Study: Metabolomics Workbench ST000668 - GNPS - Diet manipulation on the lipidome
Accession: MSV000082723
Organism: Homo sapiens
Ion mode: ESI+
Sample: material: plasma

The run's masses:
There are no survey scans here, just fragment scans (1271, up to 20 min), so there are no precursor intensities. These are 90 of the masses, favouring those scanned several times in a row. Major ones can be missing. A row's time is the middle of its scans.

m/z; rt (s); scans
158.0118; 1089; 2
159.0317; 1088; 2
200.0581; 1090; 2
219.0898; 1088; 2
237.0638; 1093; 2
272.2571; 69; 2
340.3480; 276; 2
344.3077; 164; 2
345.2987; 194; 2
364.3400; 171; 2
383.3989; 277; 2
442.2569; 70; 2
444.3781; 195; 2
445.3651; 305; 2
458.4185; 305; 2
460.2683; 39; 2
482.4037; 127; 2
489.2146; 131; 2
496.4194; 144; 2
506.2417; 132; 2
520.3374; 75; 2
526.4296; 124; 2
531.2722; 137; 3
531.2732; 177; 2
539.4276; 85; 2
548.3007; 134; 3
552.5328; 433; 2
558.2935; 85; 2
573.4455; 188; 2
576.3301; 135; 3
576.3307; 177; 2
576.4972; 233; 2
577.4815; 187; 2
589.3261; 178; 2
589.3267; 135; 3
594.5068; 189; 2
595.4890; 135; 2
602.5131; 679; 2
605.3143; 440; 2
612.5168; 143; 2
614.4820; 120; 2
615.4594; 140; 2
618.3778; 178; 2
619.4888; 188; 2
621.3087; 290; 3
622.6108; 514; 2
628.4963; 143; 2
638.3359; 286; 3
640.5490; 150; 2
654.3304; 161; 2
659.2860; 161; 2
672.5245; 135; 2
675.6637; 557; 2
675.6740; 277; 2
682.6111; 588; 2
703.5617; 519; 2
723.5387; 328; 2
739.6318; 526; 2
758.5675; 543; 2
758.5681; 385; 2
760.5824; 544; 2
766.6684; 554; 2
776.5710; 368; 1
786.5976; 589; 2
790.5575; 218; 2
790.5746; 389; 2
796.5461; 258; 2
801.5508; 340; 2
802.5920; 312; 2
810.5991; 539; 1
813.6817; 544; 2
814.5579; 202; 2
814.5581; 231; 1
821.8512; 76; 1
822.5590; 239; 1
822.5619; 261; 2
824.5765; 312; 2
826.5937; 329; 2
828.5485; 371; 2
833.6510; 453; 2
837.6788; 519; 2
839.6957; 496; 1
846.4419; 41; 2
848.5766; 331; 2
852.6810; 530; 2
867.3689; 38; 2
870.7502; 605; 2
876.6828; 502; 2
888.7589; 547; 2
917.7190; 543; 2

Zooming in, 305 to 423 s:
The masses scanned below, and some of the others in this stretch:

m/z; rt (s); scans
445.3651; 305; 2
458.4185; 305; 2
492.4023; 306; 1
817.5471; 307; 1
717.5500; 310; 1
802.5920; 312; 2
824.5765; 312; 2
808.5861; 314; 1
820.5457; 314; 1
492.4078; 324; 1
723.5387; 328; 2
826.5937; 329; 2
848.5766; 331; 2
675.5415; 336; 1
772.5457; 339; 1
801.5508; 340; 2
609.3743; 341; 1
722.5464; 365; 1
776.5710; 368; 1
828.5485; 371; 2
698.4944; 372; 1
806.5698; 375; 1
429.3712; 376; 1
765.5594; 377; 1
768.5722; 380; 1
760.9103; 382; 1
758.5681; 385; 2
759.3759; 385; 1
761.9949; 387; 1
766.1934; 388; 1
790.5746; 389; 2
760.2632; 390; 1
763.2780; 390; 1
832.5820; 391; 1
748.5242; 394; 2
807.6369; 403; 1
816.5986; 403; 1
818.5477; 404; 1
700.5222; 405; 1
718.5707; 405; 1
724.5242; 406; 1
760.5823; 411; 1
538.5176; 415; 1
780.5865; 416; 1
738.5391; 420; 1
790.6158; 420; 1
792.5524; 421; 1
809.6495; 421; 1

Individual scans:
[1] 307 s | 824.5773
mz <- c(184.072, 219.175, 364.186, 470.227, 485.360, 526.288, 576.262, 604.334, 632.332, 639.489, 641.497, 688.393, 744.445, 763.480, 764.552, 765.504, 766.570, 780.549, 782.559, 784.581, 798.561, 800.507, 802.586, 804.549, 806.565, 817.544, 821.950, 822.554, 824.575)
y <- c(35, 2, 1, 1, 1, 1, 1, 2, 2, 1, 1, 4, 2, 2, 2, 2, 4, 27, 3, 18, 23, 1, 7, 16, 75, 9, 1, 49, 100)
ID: Likely formula C46H82NO9P ([M+H]+, ion C46H83NO9P+). A better scan would help confirm this.
Assigned peaks:
824.575 = C46H83NO9P+ precursor
806.565 = C46H81NO8P+ (loss of H2O)
798.561 = C44H81NO9P+ (loss of C2H2)
780.549 = C44H79NO8P+ (loss of C2H4O)
766.570 = C44H81NO7P+ (loss of C2H2O2)
184.072 = C5H15NO4P+

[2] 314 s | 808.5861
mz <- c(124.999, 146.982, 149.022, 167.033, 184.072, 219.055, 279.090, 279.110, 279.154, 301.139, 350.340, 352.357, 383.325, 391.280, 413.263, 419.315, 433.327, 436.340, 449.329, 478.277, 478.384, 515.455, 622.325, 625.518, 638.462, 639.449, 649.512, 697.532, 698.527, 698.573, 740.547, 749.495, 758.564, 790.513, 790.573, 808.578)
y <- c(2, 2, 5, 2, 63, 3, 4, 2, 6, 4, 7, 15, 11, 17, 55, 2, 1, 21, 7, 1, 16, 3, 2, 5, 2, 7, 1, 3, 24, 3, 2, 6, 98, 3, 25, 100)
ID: Level 3: PC 38:5 | C46H82NO8P | [M+H]+. Only the total of carbons and double bonds is known.
Assigned peaks:
808.578 = C46H83NO8P+ precursor
790.573 = C46H81NO7P+ (loss of H2O)
758.564 = C42H81NO8P+ (loss of C4H2)
698.527 = C43H73NO4P+
436.340 = C26H46NO4+
413.263 = C19H42O7P+
352.357 = C23H46NO+
350.340 = C23H44NO+
184.072 = C5H15NO4P+
149.022 = C8H5O3+

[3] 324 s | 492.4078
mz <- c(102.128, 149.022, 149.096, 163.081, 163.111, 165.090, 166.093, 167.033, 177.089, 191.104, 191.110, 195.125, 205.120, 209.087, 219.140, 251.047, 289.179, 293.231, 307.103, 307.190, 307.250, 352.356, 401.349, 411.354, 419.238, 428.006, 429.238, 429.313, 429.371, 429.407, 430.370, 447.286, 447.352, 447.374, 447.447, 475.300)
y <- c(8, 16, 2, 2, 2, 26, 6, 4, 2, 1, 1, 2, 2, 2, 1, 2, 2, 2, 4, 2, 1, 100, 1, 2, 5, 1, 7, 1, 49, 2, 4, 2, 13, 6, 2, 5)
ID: Neutral losses: C2H7N to 447.352. By mass alone: 102.128 C6H16N+.

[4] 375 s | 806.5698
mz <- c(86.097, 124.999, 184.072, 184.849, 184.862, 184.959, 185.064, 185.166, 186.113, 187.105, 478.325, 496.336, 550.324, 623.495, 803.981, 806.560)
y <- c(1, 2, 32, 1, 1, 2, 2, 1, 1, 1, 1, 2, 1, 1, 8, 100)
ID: PC 38:6, C46H80NO8P, [M+H]+; phosphatidylcholine by its class-specific fragments.
Assigned peaks:
806.560 = C46H81NO8P+ precursor
496.336 = C24H51NO7P+
184.072 = C5H15NO4P+
124.999 = C2H6O4P+

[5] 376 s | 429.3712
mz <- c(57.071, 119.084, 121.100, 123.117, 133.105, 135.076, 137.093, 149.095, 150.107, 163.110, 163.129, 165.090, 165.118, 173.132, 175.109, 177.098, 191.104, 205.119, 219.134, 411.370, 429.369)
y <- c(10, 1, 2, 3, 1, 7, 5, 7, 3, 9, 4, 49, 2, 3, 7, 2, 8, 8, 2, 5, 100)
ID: Ion formula C29H49O2+; adduct and structure open.
Assigned peaks:
429.369 = C29H49O2+ precursor
173.132 = C13H17+
165.090 = C10H13O2+
149.095 = C10H13O+
123.117 = C9H15+

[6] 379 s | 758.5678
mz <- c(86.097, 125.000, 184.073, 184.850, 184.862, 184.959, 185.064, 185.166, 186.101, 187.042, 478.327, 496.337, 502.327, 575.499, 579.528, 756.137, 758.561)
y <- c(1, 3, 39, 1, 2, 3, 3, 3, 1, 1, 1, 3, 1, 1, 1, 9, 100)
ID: phosphatidylcholine; PC 34:2; C42H80NO8P; [M+H]+.
Assigned peaks:
758.561 = C42H81NO8P+ precursor
496.337 = C24H51NO7P+
184.073 = C5H15NO4P+
125.000 = C2H6O4P+

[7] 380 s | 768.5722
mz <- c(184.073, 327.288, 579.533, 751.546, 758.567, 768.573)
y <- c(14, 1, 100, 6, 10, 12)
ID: phosphatidylglycerol (or its isomer BMP); PG 34:0; C40H79O10P; [M+NH4]+.
Assigned peaks:
768.573 = C40H83NO10P+ precursor
751.546 = C40H80O10P+ (loss of NH3)
579.533 = C37H71O4+

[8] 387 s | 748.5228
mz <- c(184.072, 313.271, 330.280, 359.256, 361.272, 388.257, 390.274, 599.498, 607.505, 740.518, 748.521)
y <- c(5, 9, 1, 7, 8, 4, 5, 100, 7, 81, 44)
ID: Best ion formula, uncertain: C43H75NO7P+. A better scan would help confirm this.
Assigned peaks:
748.521 = C43H75NO7P+ precursor
599.498 = C39H67O4+
390.274 = C20H41NO4P+
361.272 = C23H37O3+
359.256 = C23H35O3+
313.271 = C19H37O3+
184.072 = C5H15NO4P+

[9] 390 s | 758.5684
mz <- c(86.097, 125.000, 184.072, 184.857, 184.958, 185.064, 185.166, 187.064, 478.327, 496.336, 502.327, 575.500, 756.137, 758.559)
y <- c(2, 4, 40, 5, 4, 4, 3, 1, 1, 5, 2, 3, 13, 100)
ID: [M+H]+ of PC 34:2, C42H80NO8P (rule-based lipid annotation). Sum composition; the individual chains are not resolved.
Assigned peaks:
758.559 = C42H81NO8P+ precursor
575.500 = C37H67O4+
502.327 = C26H49NO6P+
496.336 = C24H51NO7P+
184.072 = C5H15NO4P+
125.000 = C2H6O4P+

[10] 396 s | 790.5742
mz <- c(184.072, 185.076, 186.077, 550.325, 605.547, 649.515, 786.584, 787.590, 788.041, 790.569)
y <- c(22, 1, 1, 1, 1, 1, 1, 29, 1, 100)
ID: ether phosphatidylcholine; PC O-38:7; C46H80NO7P; [M+H]+.
Assigned peaks:
790.569 = C46H81NO7P+ precursor
184.072 = C5H15NO4P+

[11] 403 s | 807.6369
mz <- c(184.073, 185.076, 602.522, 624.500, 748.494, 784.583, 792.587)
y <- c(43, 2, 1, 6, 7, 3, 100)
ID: Best ion formula, uncertain: C47H88N2O6P+. A better scan would help confirm this.

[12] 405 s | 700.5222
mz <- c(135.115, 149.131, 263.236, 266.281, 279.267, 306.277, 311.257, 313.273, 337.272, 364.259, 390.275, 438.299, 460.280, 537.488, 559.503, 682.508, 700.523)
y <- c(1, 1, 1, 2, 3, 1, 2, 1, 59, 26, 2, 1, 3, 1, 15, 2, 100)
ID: Ion formula C39H75NO7P+; adduct and structure open. Class: Glycerophospholipids.
Assigned peaks:
700.523 = C39H75NO7P+ precursor
460.280 = C23H43NO6P+
364.259 = C18H39NO4P+
337.272 = C21H37O3+
279.267 = C19H35O+

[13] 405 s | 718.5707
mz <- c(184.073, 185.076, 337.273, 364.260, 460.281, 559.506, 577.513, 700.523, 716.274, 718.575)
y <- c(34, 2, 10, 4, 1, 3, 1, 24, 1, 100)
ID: ether phosphatidylcholine; PC O-32:1; C40H80NO7P; [M+H]+.
Assigned peaks:
718.575 = C40H81NO7P+ precursor
559.506 = C37H67O3+
337.273 = C21H37O3+
184.073 = C5H15NO4P+

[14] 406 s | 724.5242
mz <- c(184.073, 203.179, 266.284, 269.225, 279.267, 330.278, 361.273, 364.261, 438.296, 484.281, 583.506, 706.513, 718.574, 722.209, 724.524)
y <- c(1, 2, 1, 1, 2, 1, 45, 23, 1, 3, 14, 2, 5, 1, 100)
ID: Tentatively the lipid PE O-36:5 (C41H74NO7P, [M+H]+).
Assigned peaks:
724.524 = C41H75NO7P+ precursor
583.506 = C39H67O3+
484.281 = C25H43NO6P+
361.273 = C23H37O3+
279.267 = C19H35O+

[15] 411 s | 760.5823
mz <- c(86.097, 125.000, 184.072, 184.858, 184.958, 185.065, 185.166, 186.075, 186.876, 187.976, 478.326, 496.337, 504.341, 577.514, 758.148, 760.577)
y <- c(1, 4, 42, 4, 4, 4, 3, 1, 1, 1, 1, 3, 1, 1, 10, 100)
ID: Lipid: PC 34:1 (C42H82NO8P, [M+H]+).
Assigned peaks:
760.577 = C42H83NO8P+ precursor
496.337 = C24H51NO7P+
184.072 = C5H15NO4P+
125.000 = C2H6O4P+

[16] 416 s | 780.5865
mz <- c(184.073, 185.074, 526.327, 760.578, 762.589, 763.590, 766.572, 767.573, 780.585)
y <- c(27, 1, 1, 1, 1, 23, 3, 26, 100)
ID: Best ion formula, uncertain: C45H83NO7P+.
Assigned peaks:
780.585 = C45H83NO7P+ precursor
766.572 = C44H81NO7P+ (loss of CH2)
763.590 = C45H82NO6P+•
184.073 = C5H15NO4P+

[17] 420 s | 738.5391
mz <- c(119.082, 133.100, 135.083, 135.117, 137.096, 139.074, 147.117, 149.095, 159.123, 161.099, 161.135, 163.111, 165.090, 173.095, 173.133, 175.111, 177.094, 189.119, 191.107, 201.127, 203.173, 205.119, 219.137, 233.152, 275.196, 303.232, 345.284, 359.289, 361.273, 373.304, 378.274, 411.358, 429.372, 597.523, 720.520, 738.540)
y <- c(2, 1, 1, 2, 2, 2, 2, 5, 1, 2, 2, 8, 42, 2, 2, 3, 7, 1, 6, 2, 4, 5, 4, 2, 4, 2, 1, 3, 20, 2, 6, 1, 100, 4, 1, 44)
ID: Best ion formula, uncertain: C42H77NO7P+. Class: Glycerophospholipids.
Assigned peaks:
738.540 = C42H77NO7P+ precursor
429.372 = C29H49O2+
378.274 = C19H41NO4P+
361.273 = C23H37O3+
219.137 = C14H19O2+
191.107 = C12H15O2+
165.090 = C10H13O2+
163.111 = C11H15O+
149.095 = C10H13O+

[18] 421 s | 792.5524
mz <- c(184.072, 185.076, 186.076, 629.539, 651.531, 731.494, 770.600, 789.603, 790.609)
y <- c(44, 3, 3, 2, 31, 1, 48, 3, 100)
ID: Best ion formula, uncertain: C45H79NO8P+.

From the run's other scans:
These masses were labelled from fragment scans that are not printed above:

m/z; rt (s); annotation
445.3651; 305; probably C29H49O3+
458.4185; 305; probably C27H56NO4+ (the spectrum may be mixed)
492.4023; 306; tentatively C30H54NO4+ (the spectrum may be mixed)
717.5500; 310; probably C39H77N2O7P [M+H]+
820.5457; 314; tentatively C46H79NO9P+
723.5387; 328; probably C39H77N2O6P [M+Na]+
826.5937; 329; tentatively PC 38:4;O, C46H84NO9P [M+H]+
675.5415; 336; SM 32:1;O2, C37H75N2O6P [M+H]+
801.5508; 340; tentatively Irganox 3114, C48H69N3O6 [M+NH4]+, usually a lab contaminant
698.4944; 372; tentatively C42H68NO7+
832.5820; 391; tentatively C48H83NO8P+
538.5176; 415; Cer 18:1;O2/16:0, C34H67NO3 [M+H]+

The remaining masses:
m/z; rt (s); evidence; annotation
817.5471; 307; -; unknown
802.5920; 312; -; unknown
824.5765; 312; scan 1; probably C46H82NO9P [M+H]+
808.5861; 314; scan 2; PC 38:5, C46H82NO8P [M+H]+
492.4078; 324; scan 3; unknown
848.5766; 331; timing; probably [M+Na]+ of the molecule that gives 826.5937 (tentatively PC 38:4;O)
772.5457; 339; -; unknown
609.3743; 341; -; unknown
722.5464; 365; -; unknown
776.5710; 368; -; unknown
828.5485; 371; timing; probably [M+Na]+ of the molecule that gives 806.5698 (PC 38:6)
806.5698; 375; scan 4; PC 38:6, C46H80NO8P [M+H]+
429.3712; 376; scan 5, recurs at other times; C29H49O2+ (perhaps background, or a peak's tail)
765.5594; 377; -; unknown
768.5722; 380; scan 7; PG 34:0 or its isomer BMP, C40H79O10P [M+NH4]+
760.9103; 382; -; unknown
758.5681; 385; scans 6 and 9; PC 34:2, C42H80NO8P [M+H]+
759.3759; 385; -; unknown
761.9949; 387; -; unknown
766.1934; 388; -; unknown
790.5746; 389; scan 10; PC O-38:7, C46H80NO7P [M+H]+
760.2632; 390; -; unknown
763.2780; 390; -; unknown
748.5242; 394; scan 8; tentatively C43H75NO7P+
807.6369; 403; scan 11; tentatively C47H88N2O6P+
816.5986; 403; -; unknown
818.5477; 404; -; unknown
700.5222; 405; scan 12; C39H75NO7P+
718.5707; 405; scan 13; PC O-32:1, C40H80NO7P [M+H]+
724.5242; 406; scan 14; tentatively PE O-36:5, C41H74NO7P [M+H]+
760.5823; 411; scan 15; PC 34:1, C42H82NO8P [M+H]+
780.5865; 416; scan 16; tentatively C45H83NO7P+
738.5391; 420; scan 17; tentatively C42H77NO7P+
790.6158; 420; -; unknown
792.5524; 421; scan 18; tentatively C45H79NO8P+
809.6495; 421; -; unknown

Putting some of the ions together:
- At 329 s, 2 masses probably come from one molecule, tentatively PC 38:4;O (C46H84NO9P): 826.5937 [M+H]+ and 848.5766 [M+Na]+.
- At 375 s, 2 masses probably come from one molecule, PC 38:6 (C46H80NO8P): 806.5698 [M+H]+ and 828.5485 [M+Na]+.